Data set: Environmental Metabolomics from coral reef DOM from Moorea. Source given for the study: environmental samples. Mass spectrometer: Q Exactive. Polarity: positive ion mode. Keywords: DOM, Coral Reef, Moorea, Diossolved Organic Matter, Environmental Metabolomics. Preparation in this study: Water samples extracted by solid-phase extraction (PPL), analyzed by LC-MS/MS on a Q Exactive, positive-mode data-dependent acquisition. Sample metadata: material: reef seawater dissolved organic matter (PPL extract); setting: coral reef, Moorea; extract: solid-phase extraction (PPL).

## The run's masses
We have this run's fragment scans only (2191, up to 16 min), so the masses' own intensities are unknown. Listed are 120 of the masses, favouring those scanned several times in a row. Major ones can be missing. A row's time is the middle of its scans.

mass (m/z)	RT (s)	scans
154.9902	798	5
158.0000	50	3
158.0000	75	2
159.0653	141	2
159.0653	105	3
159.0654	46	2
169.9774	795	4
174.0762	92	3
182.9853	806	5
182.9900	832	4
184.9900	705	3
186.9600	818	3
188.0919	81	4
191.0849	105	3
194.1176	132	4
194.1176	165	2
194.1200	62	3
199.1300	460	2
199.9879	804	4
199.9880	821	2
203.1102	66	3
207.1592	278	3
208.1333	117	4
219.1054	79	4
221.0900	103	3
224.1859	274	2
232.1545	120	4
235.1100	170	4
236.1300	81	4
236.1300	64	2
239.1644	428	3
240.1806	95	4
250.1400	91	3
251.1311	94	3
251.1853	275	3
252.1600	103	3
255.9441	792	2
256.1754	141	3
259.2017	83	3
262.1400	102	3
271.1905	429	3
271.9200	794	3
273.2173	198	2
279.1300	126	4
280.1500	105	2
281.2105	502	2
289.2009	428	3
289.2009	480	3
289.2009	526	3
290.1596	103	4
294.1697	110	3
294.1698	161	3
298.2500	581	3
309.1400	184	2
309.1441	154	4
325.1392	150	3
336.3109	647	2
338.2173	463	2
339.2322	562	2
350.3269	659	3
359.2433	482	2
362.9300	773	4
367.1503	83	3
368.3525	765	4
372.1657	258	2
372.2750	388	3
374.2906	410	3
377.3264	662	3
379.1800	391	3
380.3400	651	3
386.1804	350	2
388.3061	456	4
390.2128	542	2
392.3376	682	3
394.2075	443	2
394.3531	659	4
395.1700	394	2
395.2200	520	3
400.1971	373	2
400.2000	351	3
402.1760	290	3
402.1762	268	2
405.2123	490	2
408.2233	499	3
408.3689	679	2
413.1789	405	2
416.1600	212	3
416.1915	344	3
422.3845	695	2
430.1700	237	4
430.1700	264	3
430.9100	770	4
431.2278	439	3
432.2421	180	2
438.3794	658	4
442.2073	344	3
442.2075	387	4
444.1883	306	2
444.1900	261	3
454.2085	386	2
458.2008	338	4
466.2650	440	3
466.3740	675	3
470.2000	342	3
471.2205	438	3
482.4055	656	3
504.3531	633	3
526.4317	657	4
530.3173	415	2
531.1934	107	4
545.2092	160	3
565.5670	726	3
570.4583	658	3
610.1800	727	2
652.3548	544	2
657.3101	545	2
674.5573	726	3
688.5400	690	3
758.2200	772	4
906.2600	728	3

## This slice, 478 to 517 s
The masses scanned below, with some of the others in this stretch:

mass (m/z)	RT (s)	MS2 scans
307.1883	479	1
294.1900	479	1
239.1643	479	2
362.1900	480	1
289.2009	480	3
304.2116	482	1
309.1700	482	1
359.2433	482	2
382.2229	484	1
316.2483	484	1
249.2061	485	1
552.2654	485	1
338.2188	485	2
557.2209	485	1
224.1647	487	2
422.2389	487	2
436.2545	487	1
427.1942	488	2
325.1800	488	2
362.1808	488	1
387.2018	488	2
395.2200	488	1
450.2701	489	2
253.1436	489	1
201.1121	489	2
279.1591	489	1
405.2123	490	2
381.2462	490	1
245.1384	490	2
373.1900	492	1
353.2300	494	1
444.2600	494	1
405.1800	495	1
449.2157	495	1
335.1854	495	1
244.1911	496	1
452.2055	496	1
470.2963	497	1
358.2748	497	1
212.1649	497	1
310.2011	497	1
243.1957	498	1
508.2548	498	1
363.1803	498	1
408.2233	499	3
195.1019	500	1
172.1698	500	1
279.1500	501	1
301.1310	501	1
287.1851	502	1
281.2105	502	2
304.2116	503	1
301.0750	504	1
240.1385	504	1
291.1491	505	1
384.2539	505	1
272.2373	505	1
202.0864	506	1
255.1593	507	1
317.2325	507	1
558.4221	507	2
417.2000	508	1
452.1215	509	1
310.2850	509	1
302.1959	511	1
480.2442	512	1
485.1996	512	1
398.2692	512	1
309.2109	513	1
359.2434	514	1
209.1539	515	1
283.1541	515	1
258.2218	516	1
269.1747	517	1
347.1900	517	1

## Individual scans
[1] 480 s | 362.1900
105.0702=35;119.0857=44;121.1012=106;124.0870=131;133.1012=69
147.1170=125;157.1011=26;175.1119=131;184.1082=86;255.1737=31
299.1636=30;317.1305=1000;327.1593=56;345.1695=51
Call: Ion formula probably C19H28N3O2S+.

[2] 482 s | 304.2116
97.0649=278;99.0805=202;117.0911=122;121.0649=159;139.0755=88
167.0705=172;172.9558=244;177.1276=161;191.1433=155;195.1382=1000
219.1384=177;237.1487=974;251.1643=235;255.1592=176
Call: C15H30NO5+; most likely C15H26O5 as [M+NH4]+. No structure assigned. Confidence 0.91.
Fragment ions: 97.0649 C6H9O+ | 99.0805 C6H11O+ | 117.0911 C6H13O2+ (C9H17NO3 lost) | 121.0649 C8H9O+ | 139.0755 C8H11O2+ | 167.0705 C9H11O3+ | 177.1276 C12H17O+ | 191.1433 C13H19O+ | 195.1382 C12H19O2+ | 219.1384 C14H19O2+ | 237.1487 C14H21O3+ | 251.1643 C15H23O3+ (2 H2O + NH3 lost) | 255.1592 C14H23O4+

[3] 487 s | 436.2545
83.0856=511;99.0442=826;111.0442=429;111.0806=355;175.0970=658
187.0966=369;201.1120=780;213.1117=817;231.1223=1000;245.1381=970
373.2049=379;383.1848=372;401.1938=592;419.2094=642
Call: C20H38NO9+; most likely C20H34O9 as [M+NH4]+. No structure assigned. Confidence 0.96.
Fragment ions: 83.0856 C6H11+ | 99.0442 C5H7O2+ | 111.0442 C6H7O2+ | 111.0806 C7H11O+ | 175.0970 C8H15O4+ | 187.0966 C9H15O4+ | 201.1120 C10H17O4+ | 213.1117 C11H17O4+ | 231.1223 C11H19O5+ | 245.1381 C12H21O5+ (C8H17NO4 lost)

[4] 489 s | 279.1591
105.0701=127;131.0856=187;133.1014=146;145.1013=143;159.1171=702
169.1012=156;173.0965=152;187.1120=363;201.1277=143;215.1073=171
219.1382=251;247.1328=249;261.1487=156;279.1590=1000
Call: Composition C16H23O4+; not identified further. Confidence 1.00.
Fragment ions: 105.0701 C8H9+ (C8H14O4 lost) | 131.0856 C10H11+ (C6H12O4 lost) | 133.1014 C10H13+ (C6H10O4 lost) | 145.1013 C11H13+ (C5H10O4 lost) | 159.1171 C12H15+ (C4H8O4 lost) | 169.1012 C13H13+ | 173.0965 C12H13O+ (C4H10O3 lost) | 187.1120 C13H15O+ (C3H8O3 lost) | 201.1277 C14H17O+ (C2H6O3 lost) | 215.1073 C14H15O2+ | 219.1382 C14H19O2+ (C2H4O2 lost) | 247.1328 C15H19O3+ (CH4O lost) | 261.1487 C16H21O3+ (H2O lost) | 279.1590 C16H23O4+ precursor

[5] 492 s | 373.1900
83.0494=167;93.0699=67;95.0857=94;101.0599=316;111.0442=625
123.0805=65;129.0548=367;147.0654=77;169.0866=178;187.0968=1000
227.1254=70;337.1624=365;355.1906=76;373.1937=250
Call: Possibly a dimer of the ion at 187.0968. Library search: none. No formula scored well. Low-mass fragments fit 147.0654 C6H11O4+, 129.0548 C6H9O3+, 123.0805 C8H11O+, 111.0442 C6H7O2+, 101.0599 C5H9O2+, 95.0857 C7H11+, 93.0699 C7H9+, 83.0494 C5H7O+.

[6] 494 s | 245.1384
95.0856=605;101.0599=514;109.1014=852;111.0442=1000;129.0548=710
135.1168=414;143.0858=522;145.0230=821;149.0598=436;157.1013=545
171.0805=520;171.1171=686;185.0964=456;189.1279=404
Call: Ion formula probably C12H21O5+. This scan alone may not settle the call. Confidence 0.90.
Fragment ions: 95.0856 C7H11+ (C5H10O5 lost) | 101.0599 C5H9O2+ (C7H12O3 lost) | 109.1014 C8H13+ (C4H8O5 lost) | 111.0442 C6H7O2+ (C6H14O3 lost) | 129.0548 C6H9O3+ (C6H12O2 lost) | 135.1168 C10H15+ (C2H6O5 lost) | 143.0858 C11H11+ | 149.0598 C9H9O2+

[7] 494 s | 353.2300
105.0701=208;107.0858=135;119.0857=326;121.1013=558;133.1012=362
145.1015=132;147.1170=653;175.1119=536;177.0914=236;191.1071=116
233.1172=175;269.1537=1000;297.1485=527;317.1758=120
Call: Ion formula probably C20H33O5+. Confidence 0.78.
Fragment ions: 105.0701 C8H9+ | 107.0858 C8H11+ | 119.0857 C9H11+ | 121.1013 C9H13+ | 133.1012 C10H13+ | 145.1015 C11H13+ | 147.1170 C11H15+ | 175.1119 C12H15O+ (C8H18O4 lost) | 177.0914 C11H13O2+ (C9H20O3 lost) | 191.1071 C12H15O2+ (C8H18O3 lost) | 269.1537 C18H21O2+

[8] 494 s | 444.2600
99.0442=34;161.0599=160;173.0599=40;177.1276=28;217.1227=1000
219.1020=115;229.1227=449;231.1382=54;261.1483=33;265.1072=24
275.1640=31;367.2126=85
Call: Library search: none. Formula candidates: C22H38NO8+, score 0.66. The first would be C22H34O8 as [M+NH4]+. Under C22H38NO8+: peaks explained: 367.2126 C20H31O6+, 231.1382 C15H19O2+, 229.1227 C15H17O2+, 219.1020 C13H15O3+, 217.1227 C14H17O2+, 161.0599 C10H9O2+.

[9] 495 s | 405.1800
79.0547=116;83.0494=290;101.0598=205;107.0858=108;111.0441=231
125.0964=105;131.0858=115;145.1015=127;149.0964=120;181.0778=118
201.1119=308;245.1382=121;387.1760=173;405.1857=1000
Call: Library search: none. No formula scored well. Low-mass fragments fit 149.0964 C10H13O+, 145.1015 C11H13+, 131.0858 C10H11+, 125.0964 C8H13O+, 111.0441 C6H7O2+, 107.0858 C8H11+, 101.0598 C5H9O2+, 83.0494 C5H7O+, 79.0547 C6H7+.

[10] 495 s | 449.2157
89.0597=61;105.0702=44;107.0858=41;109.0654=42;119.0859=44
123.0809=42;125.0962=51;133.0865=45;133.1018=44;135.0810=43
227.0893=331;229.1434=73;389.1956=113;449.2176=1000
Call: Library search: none. No formula scored well. Losses from the precursor: C2H4O2 to 389.1956. Low-mass fragments fit 135.0810 C9H11O+, 133.0865 C6H13O3+, 125.0962 C8H13O+, 123.0809 C8H11O+, 119.0859 C9H11+, 109.0654 C7H9O+, 107.0858 C8H11+, 105.0702 C8H9+, 89.0597 C4H9O2+.

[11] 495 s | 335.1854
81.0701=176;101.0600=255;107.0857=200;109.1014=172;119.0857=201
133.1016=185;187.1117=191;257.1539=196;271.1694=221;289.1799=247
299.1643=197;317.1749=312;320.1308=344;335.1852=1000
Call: Composition C19H27O5+; not identified further. Confidence 1.00.
Fragment ions: 81.0701 C6H9+ | 101.0600 C5H9O2+ | 107.0857 C8H11+ | 109.1014 C8H13+ | 119.0857 C9H11+ | 133.1016 C10H13+ | 187.1117 C13H15O+ (C6H12O4 lost) | 257.1539 C17H21O2+ (C2H6O3 lost) | 271.1694 C18H23O2+ (CH2O2 + H2O lost) | 289.1799 C18H25O3+ (CH2O2 lost) | 299.1643 C19H23O3+ (2 H2O lost) | 317.1749 C19H25O4+ (H2O lost) | 335.1852 C19H27O5+ precursor

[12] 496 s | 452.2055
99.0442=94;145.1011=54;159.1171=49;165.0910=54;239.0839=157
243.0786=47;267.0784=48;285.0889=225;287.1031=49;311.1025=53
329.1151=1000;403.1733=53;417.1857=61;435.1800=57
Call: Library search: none. No formula scored well. Low-mass fragments fit 145.1011 C11H13+, 99.0442 C5H7O2+.

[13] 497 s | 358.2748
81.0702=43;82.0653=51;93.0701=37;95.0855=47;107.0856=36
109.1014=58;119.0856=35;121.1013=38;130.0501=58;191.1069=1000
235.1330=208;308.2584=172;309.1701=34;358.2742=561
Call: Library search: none. Formula candidates: C23H36NO2+, score 0.41. Low-mass fragments fit 130.0501 C5H8NO3+, 109.1014 C8H13+, 82.0653 C5H8N+.

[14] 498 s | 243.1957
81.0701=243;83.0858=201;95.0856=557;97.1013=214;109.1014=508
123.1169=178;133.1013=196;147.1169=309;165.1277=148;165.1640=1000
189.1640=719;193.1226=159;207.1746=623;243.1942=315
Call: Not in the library, but it fragments like 3-hydroxylauric acid (CCCCCCCCCC(O)CC(=O)O) offset by +26.0157 = +C2H2. That gives C14H26O3 ([M+H]+). Reads as C2H2 more (two carbons and a double bond). The link is tentative.
Fragment ions: 81.0701 C6H9+ (C8H18O3 lost) | 83.0858 C6H11+ (C8H16O3 lost) | 95.0856 C7H11+ (C7H16O3 lost) | 97.1013 C7H13+ (C7H14O3 lost) | 109.1014 C8H13+ (C6H14O3 lost) | 123.1169 C9H15+ (C5H12O3 lost) | 133.1013 C10H13+ | 147.1169 C11H15+ | 165.1277 C11H17O+ | 165.1640 C12H21+ (C2H6O3 lost) | 189.1640 C14H21+ (3 H2O lost) | 207.1746 C14H23O+ (2 H2O lost) | 243.1942 C14H27O3+ precursor

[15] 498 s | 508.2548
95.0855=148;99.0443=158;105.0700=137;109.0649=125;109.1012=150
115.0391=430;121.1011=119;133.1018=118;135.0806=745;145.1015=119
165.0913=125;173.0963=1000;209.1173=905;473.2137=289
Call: C26H38NO9+; most likely C26H34O9 as [M+NH4]+. No structure assigned. Confidence 0.98. Class: Benzene and substituted derivatives.
Fragment ions: 95.0855 C7H11+ | 99.0443 C5H7O2+ | 105.0700 C8H9+ | 109.0649 C7H9O+ | 109.1012 C8H13+ | 115.0391 C5H7O3+ | 121.1011 C9H13+ | 133.1018 C10H13+ | 135.0806 C9H11O+ | 145.1015 C11H13+ | 165.0913 C10H13O2+ | 173.0963 C12H13O+ | 209.1173 C12H17O3+

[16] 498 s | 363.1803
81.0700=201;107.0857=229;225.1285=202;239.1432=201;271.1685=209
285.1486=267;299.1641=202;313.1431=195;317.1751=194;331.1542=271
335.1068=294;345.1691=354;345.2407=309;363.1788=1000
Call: C20H27O6+; most likely C20H26O6 as [M+H]+. No structure assigned. Confidence 0.84.
Fragment ions: 81.0700 C6H9+ | 107.0857 C8H11+ | 225.1285 C16H17O+ (C4H10O5 lost) | 239.1432 C17H19O+ (C3H8O5 lost) | 271.1685 C18H23O2+ (C2H4O4 lost) | 285.1486 C18H21O3+ (C2H6O3 lost) | 299.1641 C19H23O3+ (CH2O2 + H2O lost) | 313.1431 C19H21O4+ | 317.1751 C19H25O4+ (CH2O2 lost) | 331.1542 C19H23O5+ (CH4O lost) | 345.1691 C20H25O5+ (H2O lost) | 363.1788 C20H27O6+ precursor

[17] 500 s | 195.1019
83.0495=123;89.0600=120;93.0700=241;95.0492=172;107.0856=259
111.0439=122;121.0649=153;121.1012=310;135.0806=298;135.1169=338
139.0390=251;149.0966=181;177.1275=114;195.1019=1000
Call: Composition C11H15O3+; not identified further. Confidence 1.00.
Fragment ions: 83.0495 C5H7O+ (C6H8O2 lost) | 93.0700 C7H9+ (C4H6O3 lost) | 95.0492 C6H7O+ (C5H8O2 lost) | 107.0856 C8H11+ (C3H4O3 lost) | 111.0439 C6H7O2+ (C5H8O lost) | 121.0649 C8H9O+ (C3H6O2 lost) | 121.1012 C9H13+ (C2H2O3 lost) | 135.0806 C9H11O+ (C2H4O2 lost) | 139.0390 C7H7O3+ (C4H8 lost) | 149.0966 C10H13O+ (CH2O2 lost) | 195.1019 C11H15O3+ precursor

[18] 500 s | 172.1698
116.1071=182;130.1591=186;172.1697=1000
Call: C10H22NO+; most likely C10H21NO as [M+H]+. No structure assigned. Confidence 0.99. Class: Carboxylic acids and derivatives.
Fragment ions: 116.1071 C6H14NO+ (C4H8 lost) | 130.1591 C8H20N+ (C2H2O lost) | 172.1697 C10H22NO+ precursor
Structure candidates for C10H21NO [M+H]+, most likely first: N,N-Dibutylacetamide, CCCCN(CCCC)C(C)=O 0.39 | something else 0.61

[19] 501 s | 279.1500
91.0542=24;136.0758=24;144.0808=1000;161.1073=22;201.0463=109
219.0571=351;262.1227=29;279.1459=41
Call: [M+H]+ of C18H18N2O; best candidate, uncertain: N-[2-(1H-indol-3-yl)ethyl]-2-phenylacetamide, O=C(Cc1ccccc1)NCCc1c[nH]c2ccccc12. Confidence 0.65.
Fragment ions: 144.0808 C10H10N+ (C8H9NO lost)
Structure candidates for C18H18N2O [M+H]+, most likely first: N-[2-(1H-indol-3-yl)ethyl]-2-phenylacetamide, O=C(Cc1ccccc1)NCCc1c[nH]c2ccccc12 0.65 | something else 0.35

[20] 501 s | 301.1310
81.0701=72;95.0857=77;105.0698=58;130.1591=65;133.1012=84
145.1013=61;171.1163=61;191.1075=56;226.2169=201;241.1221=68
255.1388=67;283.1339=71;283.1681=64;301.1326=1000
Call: Comes out with scan 19, and the two masses fit one molecule, C18H18N2O, as [M+H]+ there and [M+Na]+ here. That would make the ion C18H18N2NaO+.
Fragment ions: 81.0701 C6H9+ | 95.0857 C7H11+ | 105.0698 C8H9+ (C10H9N2NaO lost) | 133.1012 C10H13+ (C8H5N2NaO lost) | 145.1013 C11H13+ (C7H5N2NaO lost) | 171.1163 C13H15+ (C5H3N2NaO lost) | 301.1326 C18H18N2NaO+ precursor

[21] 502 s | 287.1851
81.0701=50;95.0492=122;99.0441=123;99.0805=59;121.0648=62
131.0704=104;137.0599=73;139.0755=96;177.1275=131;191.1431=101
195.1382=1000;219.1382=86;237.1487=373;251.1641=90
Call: Ion formula probably C15H27O5+. Confidence 0.75.
Fragment ions: 81.0701 C6H9+ | 95.0492 C6H7O+ (C9H20O4 lost) | 99.0441 C5H7O2+ (C10H20O3 lost) | 99.0805 C6H11O+ (C9H16O4 lost) | 121.0648 C8H9O+ | 131.0704 C6H11O3+ (C9H16O2 lost) | 137.0599 C8H9O2+ | 139.0755 C8H11O2+ (C7H16O3 lost) | 177.1275 C12H17O+ | 191.1431 C13H19O+ | 195.1382 C12H19O2+ (C3H8O3 lost) | 219.1382 C14H19O2+ | 237.1487 C14H21O3+ | 251.1641 C15H23O3+ (2 H2O lost)

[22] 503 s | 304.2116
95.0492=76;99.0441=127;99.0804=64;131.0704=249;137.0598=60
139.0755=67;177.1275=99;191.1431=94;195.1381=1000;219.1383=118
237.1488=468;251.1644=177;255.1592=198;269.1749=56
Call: C15H30NO5+; most likely C15H26O5 as [M+NH4]+. No structure assigned. Confidence 0.90.
Fragment ions: 95.0492 C6H7O+ | 99.0441 C5H7O2+ | 99.0804 C6H11O+ | 131.0704 C6H11O3+ (C9H19NO2 lost) | 137.0598 C8H9O2+ | 139.0755 C8H11O2+ | 177.1275 C12H17O+ | 191.1431 C13H19O+ | 195.1381 C12H19O2+ | 219.1383 C14H19O2+ | 237.1488 C14H21O3+ | 251.1644 C15H23O3+ (2 H2O + NH3 lost) | 255.1592 C14H23O4+ | 269.1749 C15H25O4+ (H2O + NH3 lost)

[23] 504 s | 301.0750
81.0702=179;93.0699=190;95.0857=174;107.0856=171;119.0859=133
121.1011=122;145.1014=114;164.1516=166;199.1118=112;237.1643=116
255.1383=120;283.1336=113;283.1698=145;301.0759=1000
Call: Ion formula probably C18H15NaOP+. Another ion of the same compound would help confirm this.

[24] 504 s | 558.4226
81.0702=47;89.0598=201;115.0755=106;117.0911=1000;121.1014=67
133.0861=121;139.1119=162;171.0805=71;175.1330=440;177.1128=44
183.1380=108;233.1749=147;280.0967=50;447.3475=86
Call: C27H60NO10+; most likely C27H56O10 as [M+NH4]+. No structure assigned. Confidence 0.88.
Fragment ions: 81.0702 C6H9+ | 89.0598 C4H9O2+ | 115.0755 C6H11O2+ | 117.0911 C6H13O2+ | 121.1014 C9H13+ | 133.0861 C6H13O3+ | 139.1119 C9H15O+ | 171.0805 C12H11O+ | 175.1330 C9H19O3+ | 177.1128 C8H17O4+ | 183.1380 C11H19O2+ | 233.1749 C12H25O4+

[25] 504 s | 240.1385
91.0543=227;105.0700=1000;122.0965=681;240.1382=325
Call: Likely 2-phenyl-N-(2-phenylethyl)acetamide, O=C(Cc1ccccc1)NCCc1ccccc1 (C16H17NO, [M+H]+). Confidence 0.72.
Fragment ions: 91.0543 C7H7+ benzyl/tropylium | 105.0700 C8H9+ (piece *CCc1ccccc1) | 122.0965 C8H12N+ (piece *NCCc1ccccc1) | 240.1382 C16H18NO+ precursor
Structure candidates for C16H17NO [M+H]+, most likely first: 2-phenyl-N-(2-phenylethyl)acetamide, O=C(Cc1ccccc1)NCCc1ccccc1 0.72 | something else 0.28

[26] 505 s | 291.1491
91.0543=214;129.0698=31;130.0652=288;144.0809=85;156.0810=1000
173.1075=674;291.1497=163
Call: C19H19N2O+; most likely C19H18N2O as [M+H]+. No structure assigned. Confidence 0.94.
Fragment ions: 91.0543 C7H7+ | 130.0652 C9H8N+ (C10H11NO lost) | 144.0809 C10H10N+ (C9H9NO lost) | 156.0810 C11H10N+ (C8H9NO lost) | 173.1075 C11H13N2+ (C8H6O lost) | 291.1497 C19H19N2O+ precursor
Structure candidates for C19H18N2O [M+H]+, most likely first: O=C(Cc1ccccc1)N1CCc2c([nH]c3ccccc23)C1 0.50 | O=C(Cc1ccccc1)N1CCc2[nH]c3ccccc3c2C1 0.06 | something else 0.44

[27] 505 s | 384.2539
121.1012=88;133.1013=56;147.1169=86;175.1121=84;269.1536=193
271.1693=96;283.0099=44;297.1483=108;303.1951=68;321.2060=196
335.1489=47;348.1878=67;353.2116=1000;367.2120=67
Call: Ion formula probably C24H34NO3+. Confidence 0.57.
Fragment ions: 121.1012 C9H13+ | 133.1013 C10H13+ | 147.1169 C11H15+ | 175.1121 C12H15O+ | 269.1536 C18H21O2+ (C6H13NO lost) | 271.1693 C18H23O2+ (C6H11NO lost) | 297.1483 C19H21O3+ (C5H13N lost) | 303.1951 C19H27O3+ (C5H7N lost) | 353.2116 C23H29O3+ (CH5N lost)

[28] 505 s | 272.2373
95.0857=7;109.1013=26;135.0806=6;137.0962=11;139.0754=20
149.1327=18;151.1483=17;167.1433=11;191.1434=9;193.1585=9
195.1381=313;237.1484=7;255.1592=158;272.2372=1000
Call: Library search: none. No formula scored well. Low-mass fragments fit 151.1483 C11H19+, 149.1327 C11H17+, 109.1013 C8H13+.

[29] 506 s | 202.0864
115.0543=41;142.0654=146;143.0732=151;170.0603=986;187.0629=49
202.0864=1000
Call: Composition C12H12NO2+; not identified further. Confidence 0.99.
Fragment ions: 115.0543 C9H7+ (C3H5NO2 lost) | 142.0654 C10H8N+ (C2H4O2 lost) | 143.0732 C10H9N+• | 170.0603 C11H8NO+ (CH4O lost) | 202.0864 C12H12NO2+ precursor

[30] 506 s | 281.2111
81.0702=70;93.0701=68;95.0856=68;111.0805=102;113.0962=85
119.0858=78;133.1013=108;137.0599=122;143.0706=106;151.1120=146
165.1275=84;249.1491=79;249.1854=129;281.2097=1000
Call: C17H29O3+; most likely C17H28O3 as [M+H]+. No structure assigned. Confidence 0.85.
Fragment ions: 81.0702 C6H9+ | 93.0701 C7H9+ (C10H20O3 lost) | 95.0856 C7H11+ (C10H18O3 lost) | 111.0805 C7H11O+ (C10H18O2 lost) | 113.0962 C7H13O+ (C10H16O2 lost) | 119.0858 C9H11+ (C8H18O3 lost) | 133.1013 C10H13+ (C7H16O3 lost) | 137.0599 C8H9O2+ (C9H20O lost) | 143.0706 C7H11O3+ (C10H18 lost) | 151.1120 C10H15O+ (C7H14O2 lost) | 165.1275 C11H17O+ (C6H12O2 lost) | 249.1854 C16H25O2+ (CH4O lost) | 281.2097 C17H29O3+ precursor

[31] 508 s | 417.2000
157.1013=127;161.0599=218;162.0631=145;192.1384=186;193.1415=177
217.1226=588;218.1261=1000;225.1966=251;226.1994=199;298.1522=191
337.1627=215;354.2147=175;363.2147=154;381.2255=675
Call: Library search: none. No formula scored well. Low-mass fragments fit 157.1013 C12H13+.

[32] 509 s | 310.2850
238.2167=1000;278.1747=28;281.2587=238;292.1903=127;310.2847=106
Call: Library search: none. Formula candidates: C18H36N3O+, score 0.71. The first would be C18H35N3O as [M+H]+. Under C18H36N3O+: assigned product ions: 281.2587 C17H33N2O+, 238.2167 C15H28NO+.

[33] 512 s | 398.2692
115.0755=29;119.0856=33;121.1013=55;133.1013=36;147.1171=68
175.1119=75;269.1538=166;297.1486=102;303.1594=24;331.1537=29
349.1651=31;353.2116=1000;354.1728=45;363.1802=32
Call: Composition C25H36NO3+; not identified further. Confidence 0.99.
Fragment ions: 121.1013 C9H13+ | 147.1171 C11H15+ | 175.1119 C12H15O+ | 269.1538 C18H21O2+ (C7H15NO lost) | 297.1486 C19H21O3+ (C6H15N lost) | 353.2116 C23H29O3+ (C2H7N lost)

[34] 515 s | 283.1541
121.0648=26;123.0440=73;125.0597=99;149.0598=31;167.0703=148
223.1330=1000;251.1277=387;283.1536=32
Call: Composition C15H23O5+; not identified further. Confidence 1.00.
Fragment ions: 123.0440 C7H7O2+ (C8H16O3 lost) | 125.0597 C7H9O2+ (C8H14O3 lost) | 167.0703 C9H11O3+ (C6H12O2 lost) | 223.1330 C13H19O3+ (C2H4O2 lost) | 251.1277 C14H19O4+ (CH4O lost) | 283.1536 C15H23O5+ precursor

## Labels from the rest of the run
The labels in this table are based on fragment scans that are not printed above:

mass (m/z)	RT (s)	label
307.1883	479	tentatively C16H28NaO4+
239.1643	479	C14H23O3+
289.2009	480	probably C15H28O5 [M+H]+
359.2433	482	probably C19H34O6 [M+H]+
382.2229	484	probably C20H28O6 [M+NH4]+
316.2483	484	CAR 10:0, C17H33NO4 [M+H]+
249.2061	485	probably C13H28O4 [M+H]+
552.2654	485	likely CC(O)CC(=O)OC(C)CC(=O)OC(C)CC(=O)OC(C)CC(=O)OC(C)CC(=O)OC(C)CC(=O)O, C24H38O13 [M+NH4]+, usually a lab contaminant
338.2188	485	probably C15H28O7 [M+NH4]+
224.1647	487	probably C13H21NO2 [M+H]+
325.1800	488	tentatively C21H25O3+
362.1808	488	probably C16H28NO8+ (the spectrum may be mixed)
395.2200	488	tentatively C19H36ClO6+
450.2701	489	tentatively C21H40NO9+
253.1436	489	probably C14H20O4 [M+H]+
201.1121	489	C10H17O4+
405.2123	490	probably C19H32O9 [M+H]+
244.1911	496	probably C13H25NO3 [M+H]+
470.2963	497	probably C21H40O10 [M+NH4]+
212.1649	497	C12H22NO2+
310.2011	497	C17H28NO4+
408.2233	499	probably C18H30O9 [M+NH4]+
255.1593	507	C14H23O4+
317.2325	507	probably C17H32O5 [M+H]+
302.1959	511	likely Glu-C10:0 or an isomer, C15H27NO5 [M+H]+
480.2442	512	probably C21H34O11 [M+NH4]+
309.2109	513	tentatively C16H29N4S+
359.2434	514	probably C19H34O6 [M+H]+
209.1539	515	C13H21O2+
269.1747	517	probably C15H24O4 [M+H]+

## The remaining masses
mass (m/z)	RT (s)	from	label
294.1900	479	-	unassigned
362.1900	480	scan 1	tentatively C19H28N3O2S+
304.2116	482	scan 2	probably C15H26O5 [M+NH4]+
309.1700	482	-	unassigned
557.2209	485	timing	probably [M+Na]+ of the molecule that gives 552.2654 (C24H38O13), usually a lab contaminant
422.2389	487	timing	probably [M+NH4]+ of the molecule that gives 405.2123 (C19H32O9)
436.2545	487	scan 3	probably C20H34O9 [M+NH4]+
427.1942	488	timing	probably [M+Na]+ of the molecule that gives 405.2123 (C19H32O9)
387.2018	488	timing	probably [M+H-H2O]+ of the molecule that gives 405.2123 (C19H32O9)
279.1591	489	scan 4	C16H23O4+
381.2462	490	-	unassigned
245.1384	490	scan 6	tentatively C12H21O5+
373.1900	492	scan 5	unassigned
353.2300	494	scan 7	tentatively C20H33O5+
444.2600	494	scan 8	unassigned
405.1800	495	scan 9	unassigned
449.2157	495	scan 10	unassigned
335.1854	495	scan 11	C19H27O5+
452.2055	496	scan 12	unassigned
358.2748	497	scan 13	unassigned
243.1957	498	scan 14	probably C14H26O3 [M+H]+
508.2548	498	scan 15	probably C26H34O9 [M+NH4]+
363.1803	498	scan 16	probably C20H26O6 [M+H]+
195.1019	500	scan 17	C11H15O3+
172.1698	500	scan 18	probably C10H21NO [M+H]+
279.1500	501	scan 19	tentatively N-[2-(1H-indol-3-yl)ethyl]-2-phenylacetamide, C18H18N2O [M+H]+
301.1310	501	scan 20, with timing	probably [M+Na]+ of the molecule that gives 279.1500 (tentatively N-[2-(1H-indol-3-yl)ethyl]-2-phenylacetamide)
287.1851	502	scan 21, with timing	probably [M+H]+ of the molecule that gives 304.2116 (C15H26O5)
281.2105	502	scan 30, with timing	probably [M+H-2H2O]+ of the molecule that gives 317.2325 (C17H32O5)
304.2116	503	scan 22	probably C15H26O5 [M+NH4]+
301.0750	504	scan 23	tentatively C18H15NaOP+
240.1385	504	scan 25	likely 2-phenyl-N-(2-phenylethyl)acetamide, C16H17NO [M+H]+
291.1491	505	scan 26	probably C19H18N2O [M+H]+
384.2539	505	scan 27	tentatively C24H34NO3+
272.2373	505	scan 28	unassigned
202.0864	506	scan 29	C12H12NO2+
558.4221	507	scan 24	probably C27H56O10 [M+NH4]+
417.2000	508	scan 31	unassigned
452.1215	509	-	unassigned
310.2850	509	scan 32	unassigned
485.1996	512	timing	probably [M+Na]+ of the molecule that gives 480.2442 (C21H34O11)
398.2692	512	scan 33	C25H36NO3+
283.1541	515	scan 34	C15H23O5+
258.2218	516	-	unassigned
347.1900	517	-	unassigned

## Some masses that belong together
- At 485 s, 2 masses probably come from one molecule, likely CC(O)CC(=O)OC(C)CC(=O)OC(C)CC(=O)OC(C)CC(=O)OC(C)CC(=O)OC(C)CC(=O)O (C24H38O13), usually a lab contaminant: 552.2654 [M+NH4]+ and 557.2209 [M+Na]+.
- At 490 s, 4 masses probably come from one molecule, C19H32O9: 405.2123 [M+H]+, 427.1942 [M+Na]+, 422.2389 [M+NH4]+ and 387.2018 [M+H-H2O]+.
- At 501 s, 2 masses probably come from one molecule, tentatively N-[2-(1H-indol-3-yl)ethyl]-2-phenylacetamide (C18H18N2O): 279.1500 [M+H]+ and 301.1310 [M+Na]+.
- At 503 s, 2 masses probably come from one molecule, C15H26O5: 304.2116 [M+NH4]+ and 287.1851 [M+H]+.
- At 507 s, 2 masses probably come from one molecule, C17H32O5: 317.2325 [M+H]+ and 281.2105 [M+H-2H2O]+.
- At 512 s, 2 masses probably come from one molecule, C21H34O11: 480.2442 [M+NH4]+ and 485.1996 [M+Na]+.